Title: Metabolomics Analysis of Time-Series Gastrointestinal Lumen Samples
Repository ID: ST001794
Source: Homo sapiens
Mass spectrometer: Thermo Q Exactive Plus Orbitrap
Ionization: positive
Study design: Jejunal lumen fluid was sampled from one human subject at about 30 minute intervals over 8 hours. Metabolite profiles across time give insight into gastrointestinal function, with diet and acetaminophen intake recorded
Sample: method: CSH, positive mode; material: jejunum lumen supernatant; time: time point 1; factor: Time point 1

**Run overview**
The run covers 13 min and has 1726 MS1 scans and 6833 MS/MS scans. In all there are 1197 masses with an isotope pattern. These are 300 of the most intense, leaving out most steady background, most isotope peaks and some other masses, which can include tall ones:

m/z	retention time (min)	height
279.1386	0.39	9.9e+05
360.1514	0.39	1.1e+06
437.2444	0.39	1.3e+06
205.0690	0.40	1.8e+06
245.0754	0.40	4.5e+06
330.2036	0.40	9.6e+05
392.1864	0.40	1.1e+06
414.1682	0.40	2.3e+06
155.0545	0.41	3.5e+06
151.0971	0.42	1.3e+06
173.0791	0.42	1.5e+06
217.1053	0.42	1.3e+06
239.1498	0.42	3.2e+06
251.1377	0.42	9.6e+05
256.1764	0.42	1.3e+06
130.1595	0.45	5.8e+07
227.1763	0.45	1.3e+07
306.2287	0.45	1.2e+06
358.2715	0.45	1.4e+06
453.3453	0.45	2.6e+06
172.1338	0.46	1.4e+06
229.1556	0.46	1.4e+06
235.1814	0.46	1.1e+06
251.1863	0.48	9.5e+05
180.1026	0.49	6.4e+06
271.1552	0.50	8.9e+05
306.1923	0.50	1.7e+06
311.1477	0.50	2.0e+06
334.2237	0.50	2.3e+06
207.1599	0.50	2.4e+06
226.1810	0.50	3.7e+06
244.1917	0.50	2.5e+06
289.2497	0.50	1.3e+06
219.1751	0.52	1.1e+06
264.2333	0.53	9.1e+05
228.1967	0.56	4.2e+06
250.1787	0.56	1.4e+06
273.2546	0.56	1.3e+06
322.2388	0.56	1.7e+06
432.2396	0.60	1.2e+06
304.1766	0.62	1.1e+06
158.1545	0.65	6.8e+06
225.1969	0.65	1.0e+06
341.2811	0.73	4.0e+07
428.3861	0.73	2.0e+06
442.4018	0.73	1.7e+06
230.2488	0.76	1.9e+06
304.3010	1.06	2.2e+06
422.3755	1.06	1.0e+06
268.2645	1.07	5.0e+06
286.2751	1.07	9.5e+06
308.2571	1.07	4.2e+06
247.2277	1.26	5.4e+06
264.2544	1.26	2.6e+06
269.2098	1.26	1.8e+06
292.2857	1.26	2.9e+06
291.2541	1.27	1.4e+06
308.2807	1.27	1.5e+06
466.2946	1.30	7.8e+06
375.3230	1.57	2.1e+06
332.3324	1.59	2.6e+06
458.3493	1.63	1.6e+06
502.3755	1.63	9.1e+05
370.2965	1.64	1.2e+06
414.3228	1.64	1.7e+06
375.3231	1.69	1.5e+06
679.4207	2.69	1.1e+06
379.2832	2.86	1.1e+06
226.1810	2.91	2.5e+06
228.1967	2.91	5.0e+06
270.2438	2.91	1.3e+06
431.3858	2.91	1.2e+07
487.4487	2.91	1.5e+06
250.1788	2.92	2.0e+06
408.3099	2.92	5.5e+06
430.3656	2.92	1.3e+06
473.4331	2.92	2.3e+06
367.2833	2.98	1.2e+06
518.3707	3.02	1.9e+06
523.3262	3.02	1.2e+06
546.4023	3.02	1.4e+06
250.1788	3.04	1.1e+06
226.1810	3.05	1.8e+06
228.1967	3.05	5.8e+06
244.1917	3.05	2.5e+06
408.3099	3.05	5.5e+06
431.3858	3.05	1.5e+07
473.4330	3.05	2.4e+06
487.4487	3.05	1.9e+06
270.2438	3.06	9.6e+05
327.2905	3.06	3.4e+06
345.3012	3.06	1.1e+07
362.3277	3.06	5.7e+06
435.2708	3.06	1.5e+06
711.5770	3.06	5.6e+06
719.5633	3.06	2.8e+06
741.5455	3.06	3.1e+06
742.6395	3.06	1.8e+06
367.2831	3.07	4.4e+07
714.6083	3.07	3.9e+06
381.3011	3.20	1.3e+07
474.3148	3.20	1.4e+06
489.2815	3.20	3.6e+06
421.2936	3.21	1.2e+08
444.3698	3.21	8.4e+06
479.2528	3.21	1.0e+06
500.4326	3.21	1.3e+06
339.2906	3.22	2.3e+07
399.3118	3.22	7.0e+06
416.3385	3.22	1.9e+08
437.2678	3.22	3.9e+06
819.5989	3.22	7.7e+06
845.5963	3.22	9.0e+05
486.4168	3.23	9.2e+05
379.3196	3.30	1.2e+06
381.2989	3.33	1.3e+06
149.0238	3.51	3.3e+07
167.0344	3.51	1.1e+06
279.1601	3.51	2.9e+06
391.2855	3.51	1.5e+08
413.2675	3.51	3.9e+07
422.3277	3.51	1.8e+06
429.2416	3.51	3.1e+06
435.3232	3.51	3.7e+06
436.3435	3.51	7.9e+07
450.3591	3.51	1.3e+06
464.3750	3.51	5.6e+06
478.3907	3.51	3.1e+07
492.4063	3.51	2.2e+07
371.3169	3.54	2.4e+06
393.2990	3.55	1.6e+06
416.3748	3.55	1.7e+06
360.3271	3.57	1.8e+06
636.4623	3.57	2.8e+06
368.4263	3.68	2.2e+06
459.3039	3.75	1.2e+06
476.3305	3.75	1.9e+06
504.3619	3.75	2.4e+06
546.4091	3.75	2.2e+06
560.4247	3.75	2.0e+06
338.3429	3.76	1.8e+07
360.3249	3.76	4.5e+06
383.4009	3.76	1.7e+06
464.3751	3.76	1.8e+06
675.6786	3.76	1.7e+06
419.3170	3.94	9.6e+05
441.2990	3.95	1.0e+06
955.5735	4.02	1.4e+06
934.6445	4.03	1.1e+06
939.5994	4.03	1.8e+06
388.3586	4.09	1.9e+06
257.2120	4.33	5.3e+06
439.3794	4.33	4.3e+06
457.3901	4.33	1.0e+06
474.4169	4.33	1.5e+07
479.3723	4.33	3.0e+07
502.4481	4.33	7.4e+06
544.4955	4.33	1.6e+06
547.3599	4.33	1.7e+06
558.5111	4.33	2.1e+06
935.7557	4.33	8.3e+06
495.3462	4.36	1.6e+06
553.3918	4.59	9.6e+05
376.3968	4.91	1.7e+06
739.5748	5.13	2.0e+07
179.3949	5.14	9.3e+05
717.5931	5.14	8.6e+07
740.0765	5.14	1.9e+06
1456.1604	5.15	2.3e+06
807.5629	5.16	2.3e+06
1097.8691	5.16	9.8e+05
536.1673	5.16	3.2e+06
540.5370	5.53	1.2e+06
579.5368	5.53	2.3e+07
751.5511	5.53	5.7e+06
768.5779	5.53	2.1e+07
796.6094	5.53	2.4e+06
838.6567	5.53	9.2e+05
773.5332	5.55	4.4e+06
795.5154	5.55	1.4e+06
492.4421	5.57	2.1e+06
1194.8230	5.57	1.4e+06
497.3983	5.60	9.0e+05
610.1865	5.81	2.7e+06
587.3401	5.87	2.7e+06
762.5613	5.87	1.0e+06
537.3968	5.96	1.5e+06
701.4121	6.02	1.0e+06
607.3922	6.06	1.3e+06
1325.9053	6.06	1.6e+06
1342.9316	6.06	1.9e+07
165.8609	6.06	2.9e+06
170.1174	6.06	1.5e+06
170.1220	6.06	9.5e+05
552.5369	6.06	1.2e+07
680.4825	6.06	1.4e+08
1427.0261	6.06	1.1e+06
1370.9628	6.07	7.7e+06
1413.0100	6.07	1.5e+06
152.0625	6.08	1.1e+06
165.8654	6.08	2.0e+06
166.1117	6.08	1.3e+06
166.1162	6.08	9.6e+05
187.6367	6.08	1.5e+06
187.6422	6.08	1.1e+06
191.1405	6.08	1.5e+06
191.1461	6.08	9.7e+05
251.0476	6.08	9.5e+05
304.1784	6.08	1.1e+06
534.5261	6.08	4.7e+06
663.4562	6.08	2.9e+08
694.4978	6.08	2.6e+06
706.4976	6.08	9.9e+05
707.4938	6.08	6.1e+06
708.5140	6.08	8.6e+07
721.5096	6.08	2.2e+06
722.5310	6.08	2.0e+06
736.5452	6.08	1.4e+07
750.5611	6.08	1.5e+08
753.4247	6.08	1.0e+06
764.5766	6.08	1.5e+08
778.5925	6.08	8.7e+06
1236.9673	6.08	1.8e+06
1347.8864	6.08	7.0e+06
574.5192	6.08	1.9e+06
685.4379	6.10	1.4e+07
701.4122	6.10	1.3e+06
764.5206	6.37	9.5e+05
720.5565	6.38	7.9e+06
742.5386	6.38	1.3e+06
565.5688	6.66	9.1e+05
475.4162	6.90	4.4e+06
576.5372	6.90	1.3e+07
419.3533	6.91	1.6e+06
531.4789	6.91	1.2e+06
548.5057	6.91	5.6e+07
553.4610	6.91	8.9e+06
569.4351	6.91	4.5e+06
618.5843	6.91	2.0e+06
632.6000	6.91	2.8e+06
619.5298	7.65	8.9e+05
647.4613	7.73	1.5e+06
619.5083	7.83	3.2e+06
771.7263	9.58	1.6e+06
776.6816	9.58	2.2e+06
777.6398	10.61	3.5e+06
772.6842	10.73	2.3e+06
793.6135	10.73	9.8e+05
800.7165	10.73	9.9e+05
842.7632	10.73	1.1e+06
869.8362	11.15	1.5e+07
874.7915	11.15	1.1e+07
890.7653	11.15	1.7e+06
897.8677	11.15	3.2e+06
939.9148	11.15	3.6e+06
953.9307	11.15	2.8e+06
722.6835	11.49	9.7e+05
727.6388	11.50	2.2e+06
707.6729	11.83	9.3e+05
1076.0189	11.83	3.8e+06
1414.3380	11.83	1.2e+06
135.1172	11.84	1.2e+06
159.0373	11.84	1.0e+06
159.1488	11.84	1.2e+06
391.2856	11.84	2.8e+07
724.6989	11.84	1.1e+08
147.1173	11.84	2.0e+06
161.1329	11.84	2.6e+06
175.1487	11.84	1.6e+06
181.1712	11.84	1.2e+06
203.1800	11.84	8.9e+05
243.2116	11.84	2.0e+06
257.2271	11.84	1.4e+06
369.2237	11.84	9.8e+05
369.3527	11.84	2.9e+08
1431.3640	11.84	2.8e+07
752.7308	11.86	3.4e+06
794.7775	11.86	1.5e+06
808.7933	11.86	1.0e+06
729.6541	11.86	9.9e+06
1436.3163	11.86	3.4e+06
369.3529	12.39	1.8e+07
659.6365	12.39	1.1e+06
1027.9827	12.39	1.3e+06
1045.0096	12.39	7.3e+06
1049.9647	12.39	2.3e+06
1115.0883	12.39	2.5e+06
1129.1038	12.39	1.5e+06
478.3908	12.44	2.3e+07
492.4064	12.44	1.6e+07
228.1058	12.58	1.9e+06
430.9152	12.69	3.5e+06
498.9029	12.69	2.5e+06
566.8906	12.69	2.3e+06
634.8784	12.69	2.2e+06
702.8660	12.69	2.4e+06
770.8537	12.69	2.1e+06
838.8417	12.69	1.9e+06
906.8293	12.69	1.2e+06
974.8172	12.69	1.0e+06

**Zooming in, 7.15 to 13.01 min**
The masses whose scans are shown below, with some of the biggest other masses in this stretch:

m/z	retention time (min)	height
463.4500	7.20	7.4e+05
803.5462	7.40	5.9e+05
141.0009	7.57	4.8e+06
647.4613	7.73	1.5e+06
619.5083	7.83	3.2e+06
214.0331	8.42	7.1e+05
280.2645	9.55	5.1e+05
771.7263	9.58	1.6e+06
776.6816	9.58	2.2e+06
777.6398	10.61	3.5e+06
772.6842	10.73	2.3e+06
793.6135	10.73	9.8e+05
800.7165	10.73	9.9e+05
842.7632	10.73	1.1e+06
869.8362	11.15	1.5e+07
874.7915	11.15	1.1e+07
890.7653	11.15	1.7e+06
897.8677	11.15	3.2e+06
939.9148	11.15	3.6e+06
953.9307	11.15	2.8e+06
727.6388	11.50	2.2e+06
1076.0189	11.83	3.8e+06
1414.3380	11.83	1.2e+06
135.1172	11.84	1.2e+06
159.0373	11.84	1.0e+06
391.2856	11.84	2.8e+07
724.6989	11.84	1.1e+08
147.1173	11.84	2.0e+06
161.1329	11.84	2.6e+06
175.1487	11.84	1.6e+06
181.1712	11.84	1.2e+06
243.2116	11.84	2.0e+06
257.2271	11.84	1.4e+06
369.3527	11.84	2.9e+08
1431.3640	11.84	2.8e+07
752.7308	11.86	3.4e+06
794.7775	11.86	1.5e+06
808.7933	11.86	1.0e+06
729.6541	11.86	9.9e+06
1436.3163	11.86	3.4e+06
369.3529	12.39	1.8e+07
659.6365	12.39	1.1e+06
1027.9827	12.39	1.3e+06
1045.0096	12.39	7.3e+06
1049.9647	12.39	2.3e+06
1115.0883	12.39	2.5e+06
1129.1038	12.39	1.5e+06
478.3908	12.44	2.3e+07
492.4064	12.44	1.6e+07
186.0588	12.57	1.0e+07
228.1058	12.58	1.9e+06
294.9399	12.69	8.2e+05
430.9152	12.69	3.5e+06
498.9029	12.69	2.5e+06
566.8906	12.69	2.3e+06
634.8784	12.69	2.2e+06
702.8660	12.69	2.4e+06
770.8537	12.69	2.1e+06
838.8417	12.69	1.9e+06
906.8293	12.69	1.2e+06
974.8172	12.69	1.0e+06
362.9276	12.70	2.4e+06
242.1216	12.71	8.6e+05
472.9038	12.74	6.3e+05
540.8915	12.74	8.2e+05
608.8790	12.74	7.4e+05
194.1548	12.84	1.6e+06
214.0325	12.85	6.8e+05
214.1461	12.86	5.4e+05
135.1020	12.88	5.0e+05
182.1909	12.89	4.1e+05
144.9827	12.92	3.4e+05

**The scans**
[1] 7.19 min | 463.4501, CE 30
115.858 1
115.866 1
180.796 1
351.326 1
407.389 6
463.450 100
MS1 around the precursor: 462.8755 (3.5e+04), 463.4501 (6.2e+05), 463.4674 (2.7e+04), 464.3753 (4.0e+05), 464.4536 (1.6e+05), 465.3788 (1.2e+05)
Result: Best ion formula, uncertain: C27H55N6+. This scan alone may not settle the call.

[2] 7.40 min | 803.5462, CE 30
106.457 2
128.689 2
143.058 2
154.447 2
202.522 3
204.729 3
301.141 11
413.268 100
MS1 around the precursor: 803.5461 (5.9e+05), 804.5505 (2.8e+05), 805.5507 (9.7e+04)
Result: Best ion formula, uncertain: C48H76NaO8+.
Fragment ions:
- 413.268 = C24H38NaO4+
- 301.141 = C16H22NaO4+

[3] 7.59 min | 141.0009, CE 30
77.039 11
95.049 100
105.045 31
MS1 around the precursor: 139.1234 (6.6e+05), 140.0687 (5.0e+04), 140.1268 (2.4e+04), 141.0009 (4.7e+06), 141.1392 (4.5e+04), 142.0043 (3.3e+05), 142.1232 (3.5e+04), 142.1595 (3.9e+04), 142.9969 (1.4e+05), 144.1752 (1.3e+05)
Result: Composition C6H5O2S+; not identified further. Some main peaks are unassigned, so the spectrum may be mixed.

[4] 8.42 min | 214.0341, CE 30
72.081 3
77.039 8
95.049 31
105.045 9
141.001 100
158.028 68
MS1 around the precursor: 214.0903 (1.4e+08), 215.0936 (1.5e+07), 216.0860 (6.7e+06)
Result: Candidate ion formulas, none certain: C9H9FNO2S+ 0.13. The spectrum may be mixed.

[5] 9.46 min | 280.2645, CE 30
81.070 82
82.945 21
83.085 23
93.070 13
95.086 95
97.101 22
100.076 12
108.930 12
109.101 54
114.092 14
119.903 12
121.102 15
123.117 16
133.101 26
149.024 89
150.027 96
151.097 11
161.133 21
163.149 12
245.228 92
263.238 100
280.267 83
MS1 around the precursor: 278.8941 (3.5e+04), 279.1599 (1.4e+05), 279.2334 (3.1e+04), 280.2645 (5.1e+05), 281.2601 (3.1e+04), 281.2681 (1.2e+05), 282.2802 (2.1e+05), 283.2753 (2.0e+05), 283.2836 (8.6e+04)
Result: Neutral losses: NH3 to 263.238, H2O + NH3 to 245.228. By mass alone: 163.149 C12H19+, 123.117 C9H15+, 121.102 C9H13+, 114.092 C6H12NO+, 109.101 C8H13+, 100.076 C5H10NO+, 97.101 C7H13+, 95.086 C7H11+, 93.070 C7H9+, 83.085 C6H11+, 81.070 C6H9+.

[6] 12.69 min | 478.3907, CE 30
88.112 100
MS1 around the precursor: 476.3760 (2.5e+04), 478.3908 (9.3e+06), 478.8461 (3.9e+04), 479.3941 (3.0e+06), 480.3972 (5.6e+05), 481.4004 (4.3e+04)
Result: Composition C29H52NO4+; not identified further. Class: Steroids and steroid derivatives. This scan alone may not settle the call.
Fragment ions:
- 88.112 = C5H14N+

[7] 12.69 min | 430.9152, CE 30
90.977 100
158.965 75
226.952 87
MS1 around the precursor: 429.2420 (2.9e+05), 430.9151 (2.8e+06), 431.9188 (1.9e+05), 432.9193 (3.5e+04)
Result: Likely salt cluster ion.

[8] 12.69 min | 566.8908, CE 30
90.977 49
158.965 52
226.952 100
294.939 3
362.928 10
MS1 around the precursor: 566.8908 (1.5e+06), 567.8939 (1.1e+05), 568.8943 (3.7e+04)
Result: Likely salt cluster ion.

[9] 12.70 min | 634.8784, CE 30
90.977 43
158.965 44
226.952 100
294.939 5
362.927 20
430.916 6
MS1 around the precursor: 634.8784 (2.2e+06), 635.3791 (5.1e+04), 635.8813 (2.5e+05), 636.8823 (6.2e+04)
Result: Likely salt cluster ion.

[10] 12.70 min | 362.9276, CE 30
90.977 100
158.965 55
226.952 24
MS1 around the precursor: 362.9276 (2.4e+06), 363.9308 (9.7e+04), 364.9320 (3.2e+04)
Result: Likely salt cluster ion.

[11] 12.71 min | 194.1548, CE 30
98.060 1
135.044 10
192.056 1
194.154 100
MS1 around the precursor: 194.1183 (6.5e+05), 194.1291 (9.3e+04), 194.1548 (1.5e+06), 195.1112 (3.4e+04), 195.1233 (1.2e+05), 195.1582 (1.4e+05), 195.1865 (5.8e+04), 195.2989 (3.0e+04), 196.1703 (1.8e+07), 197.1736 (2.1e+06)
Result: Composition C12H20NO+; not identified further. This scan alone may not settle the call.

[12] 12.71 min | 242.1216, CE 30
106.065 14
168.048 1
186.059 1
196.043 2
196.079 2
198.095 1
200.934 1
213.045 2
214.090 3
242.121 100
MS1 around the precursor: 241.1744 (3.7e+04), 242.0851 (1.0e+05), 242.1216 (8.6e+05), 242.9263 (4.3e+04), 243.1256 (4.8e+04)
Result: Best ion formula, uncertain: C12H20NO2S+. The call may need more than this one scan.
Fragment ions:
- 242.121 = C12H20NO2S+ precursor
- 214.090 = C10H16NO2S+ (loss of C2H4)
- 198.095 = C10H16NOS+ (loss of C2H4O)
- 196.079 = C10H14NOS+ (loss of C2H6O)
- 168.048 = C8H10NOS+ (loss of C4H10O)
- 106.065 = C7H8N+

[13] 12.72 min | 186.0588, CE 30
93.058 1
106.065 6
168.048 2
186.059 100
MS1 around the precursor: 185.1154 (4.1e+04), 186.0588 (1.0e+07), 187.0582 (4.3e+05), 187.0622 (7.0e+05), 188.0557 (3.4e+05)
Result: Best ion formula, uncertain: C8H12NO2S+. The call may need more than this one scan.
Fragment ions:
- 186.059 = C8H12NO2S+ precursor
- 168.048 = C8H10NOS+ (loss of H2O)
- 106.065 = C7H8N+ (loss of CH4O2S)
- 93.058 = C6H7N+•

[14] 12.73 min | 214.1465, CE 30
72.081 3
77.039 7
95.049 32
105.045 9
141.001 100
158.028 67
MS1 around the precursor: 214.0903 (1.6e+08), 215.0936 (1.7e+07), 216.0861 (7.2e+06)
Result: Unknown. The spectrum may be mixed.

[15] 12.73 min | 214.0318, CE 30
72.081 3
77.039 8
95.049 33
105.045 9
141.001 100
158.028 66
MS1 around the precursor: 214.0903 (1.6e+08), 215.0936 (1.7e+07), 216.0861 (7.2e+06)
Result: No confident match or formula. The spectrum may be mixed.

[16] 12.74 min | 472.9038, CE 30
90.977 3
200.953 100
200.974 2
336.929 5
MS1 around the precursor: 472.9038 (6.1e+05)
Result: Likely inorganic or metal-containing ion.

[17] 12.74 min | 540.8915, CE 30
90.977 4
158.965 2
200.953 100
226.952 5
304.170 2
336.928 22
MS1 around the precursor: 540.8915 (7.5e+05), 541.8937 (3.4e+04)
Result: Likely inorganic or metal-containing ion.

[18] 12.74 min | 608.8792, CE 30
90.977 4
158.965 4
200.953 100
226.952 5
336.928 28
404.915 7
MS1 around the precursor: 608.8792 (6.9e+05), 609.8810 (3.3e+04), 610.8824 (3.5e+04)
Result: Likely inorganic or metal-containing ion.

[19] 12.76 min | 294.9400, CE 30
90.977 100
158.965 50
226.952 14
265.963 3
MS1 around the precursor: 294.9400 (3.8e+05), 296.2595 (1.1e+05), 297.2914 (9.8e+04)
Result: Likely salt cluster ion.

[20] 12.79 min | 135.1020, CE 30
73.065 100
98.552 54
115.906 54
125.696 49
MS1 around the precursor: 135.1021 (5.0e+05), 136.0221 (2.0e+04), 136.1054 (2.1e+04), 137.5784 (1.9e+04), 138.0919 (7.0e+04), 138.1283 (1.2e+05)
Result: Composition C6H15O3+; not identified further. This scan alone may not settle the call. Some main peaks are unassigned, so the spectrum may be mixed.

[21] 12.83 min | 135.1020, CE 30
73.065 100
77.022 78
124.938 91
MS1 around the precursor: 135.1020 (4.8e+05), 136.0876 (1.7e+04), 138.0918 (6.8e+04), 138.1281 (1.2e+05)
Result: Likely formula C6H14O3 ([M+H]+, ion C6H15O3+).

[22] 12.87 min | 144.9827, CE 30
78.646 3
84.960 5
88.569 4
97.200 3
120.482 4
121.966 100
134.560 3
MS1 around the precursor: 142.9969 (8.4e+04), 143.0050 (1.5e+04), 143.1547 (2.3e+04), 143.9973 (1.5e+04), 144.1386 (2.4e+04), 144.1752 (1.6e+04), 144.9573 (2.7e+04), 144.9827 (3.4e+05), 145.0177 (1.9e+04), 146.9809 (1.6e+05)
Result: Likely inorganic or metal-containing ion. This scan alone may not settle the call.

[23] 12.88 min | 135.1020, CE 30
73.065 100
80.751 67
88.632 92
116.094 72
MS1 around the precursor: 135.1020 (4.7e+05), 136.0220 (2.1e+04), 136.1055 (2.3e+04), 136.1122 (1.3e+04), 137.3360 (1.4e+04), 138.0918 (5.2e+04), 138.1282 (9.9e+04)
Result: Composition C6H15O3+; not identified further. This scan alone may not settle the call. Some main peaks are unassigned, so the spectrum may be mixed.

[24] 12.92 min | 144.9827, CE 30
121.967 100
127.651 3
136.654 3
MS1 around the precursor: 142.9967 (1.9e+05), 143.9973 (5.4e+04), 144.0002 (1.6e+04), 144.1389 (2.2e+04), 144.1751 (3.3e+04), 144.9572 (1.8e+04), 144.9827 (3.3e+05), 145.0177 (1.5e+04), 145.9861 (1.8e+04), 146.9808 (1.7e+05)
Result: Likely inorganic or metal-containing ion. This scan alone may not settle the call.

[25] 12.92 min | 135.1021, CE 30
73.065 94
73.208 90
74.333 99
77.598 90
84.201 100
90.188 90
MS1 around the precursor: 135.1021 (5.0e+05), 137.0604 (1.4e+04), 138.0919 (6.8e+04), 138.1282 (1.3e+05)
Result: Composition C6H15O3+; not identified further. This scan alone may not settle the call. Some main peaks are unassigned, so the spectrum may be mixed.

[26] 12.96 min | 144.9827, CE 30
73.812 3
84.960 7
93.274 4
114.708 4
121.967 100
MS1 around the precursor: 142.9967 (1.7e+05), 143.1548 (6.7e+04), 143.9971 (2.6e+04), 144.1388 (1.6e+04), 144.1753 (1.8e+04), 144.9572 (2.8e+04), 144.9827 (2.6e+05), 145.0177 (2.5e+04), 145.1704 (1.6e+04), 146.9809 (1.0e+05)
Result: Likely inorganic or metal-containing ion. This scan alone may not settle the call.

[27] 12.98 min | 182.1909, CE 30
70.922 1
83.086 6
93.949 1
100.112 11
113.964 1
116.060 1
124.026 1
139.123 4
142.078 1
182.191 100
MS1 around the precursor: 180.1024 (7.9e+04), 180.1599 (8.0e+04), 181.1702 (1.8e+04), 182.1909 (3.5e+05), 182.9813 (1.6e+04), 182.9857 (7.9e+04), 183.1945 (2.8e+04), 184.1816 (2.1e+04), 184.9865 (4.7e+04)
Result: Composition C12H24N+; not identified further. This scan alone may not settle the call.
Fragment ions:
- 182.191 = C12H24N+ precursor
- 100.112 = C6H14N+ (loss of C6H10)
- 83.086 = C6H11+ (loss of C6H13N)

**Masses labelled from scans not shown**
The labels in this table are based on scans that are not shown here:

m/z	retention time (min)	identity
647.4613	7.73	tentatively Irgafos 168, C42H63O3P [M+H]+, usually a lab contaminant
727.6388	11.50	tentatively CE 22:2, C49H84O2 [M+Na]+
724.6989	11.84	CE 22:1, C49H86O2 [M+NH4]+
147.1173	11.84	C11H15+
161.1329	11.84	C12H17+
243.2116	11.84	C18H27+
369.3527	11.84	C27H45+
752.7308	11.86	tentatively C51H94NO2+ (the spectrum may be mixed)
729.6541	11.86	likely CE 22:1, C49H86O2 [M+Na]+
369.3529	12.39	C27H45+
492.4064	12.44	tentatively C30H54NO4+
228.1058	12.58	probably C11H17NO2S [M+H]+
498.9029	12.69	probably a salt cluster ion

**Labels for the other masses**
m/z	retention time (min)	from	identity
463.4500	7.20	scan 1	tentatively C27H55N6+
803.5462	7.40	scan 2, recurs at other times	tentatively C48H76NaO8+ (perhaps background, or a peak's tail)
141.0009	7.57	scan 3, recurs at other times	probably C6H5O2S+ (the spectrum may be mixed) (perhaps background, or a peak's tail)
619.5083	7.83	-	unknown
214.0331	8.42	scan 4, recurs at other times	unknown (perhaps background, or a peak's tail)
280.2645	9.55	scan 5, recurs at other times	unknown (perhaps background, or a peak's tail)
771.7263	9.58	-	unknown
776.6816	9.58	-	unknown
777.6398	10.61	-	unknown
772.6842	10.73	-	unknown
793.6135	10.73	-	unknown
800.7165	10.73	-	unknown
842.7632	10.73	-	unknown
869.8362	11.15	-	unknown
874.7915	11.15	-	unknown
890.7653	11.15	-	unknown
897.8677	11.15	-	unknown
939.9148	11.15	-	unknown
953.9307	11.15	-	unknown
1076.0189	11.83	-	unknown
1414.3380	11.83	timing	probably [2M+H]+ of the molecule that gives 724.6989 (CE 22:1)
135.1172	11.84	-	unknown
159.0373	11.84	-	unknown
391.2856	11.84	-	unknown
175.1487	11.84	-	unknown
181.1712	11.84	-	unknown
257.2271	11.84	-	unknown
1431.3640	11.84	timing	probably [2M+NH4]+ of the molecule that gives 724.6989 (CE 22:1)
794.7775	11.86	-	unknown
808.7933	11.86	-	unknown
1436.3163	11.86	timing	probably [2M+Na]+ of the molecule that gives 729.6541 (likely CE 22:1)
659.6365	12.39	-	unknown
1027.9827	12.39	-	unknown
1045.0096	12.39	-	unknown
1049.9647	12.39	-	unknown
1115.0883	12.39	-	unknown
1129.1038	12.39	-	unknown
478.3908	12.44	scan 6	probably C29H52NO4+
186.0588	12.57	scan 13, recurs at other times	tentatively C8H12NO2S+ (perhaps background, or a peak's tail)
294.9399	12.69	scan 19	probably a salt cluster ion
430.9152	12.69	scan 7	probably a salt cluster ion
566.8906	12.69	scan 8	probably a salt cluster ion
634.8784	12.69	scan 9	probably a salt cluster ion
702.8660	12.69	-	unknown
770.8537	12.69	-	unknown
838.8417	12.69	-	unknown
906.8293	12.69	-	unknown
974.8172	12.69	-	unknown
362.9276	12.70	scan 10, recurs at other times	probably a salt cluster ion (perhaps background, or a peak's tail)
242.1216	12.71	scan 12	tentatively C12H20NO2S+
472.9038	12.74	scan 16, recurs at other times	probably an inorganic or metal-containing ion (perhaps background, or a peak's tail)
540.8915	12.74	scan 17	probably an inorganic or metal-containing ion
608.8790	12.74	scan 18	probably an inorganic or metal-containing ion
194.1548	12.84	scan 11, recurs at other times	probably C12H20NO+ (perhaps background, or a peak's tail)
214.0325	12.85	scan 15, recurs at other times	unknown (perhaps background, or a peak's tail)
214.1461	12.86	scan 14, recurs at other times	unknown (perhaps background, or a peak's tail)
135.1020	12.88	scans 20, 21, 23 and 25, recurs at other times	probably C6H14O3 [M+H]+ (perhaps background, or a peak's tail)
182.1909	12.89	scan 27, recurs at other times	probably C12H24N+ (perhaps background, or a peak's tail)
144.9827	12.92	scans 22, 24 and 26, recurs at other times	probably an inorganic or metal-containing ion (perhaps background, or a peak's tail)

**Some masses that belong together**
- At 11.84 min, 3 masses probably come from one molecule, CE 22:1 (C49H86O2): 724.6989 [M+NH4]+, 1414.3380 [2M+H]+ and 1431.3640 [2M+NH4]+.
- At 11.86 min, 2 masses probably come from one molecule, likely CE 22:1 (C49H86O2): 729.6541 [M+Na]+ and 1436.3163 [2M+Na]+.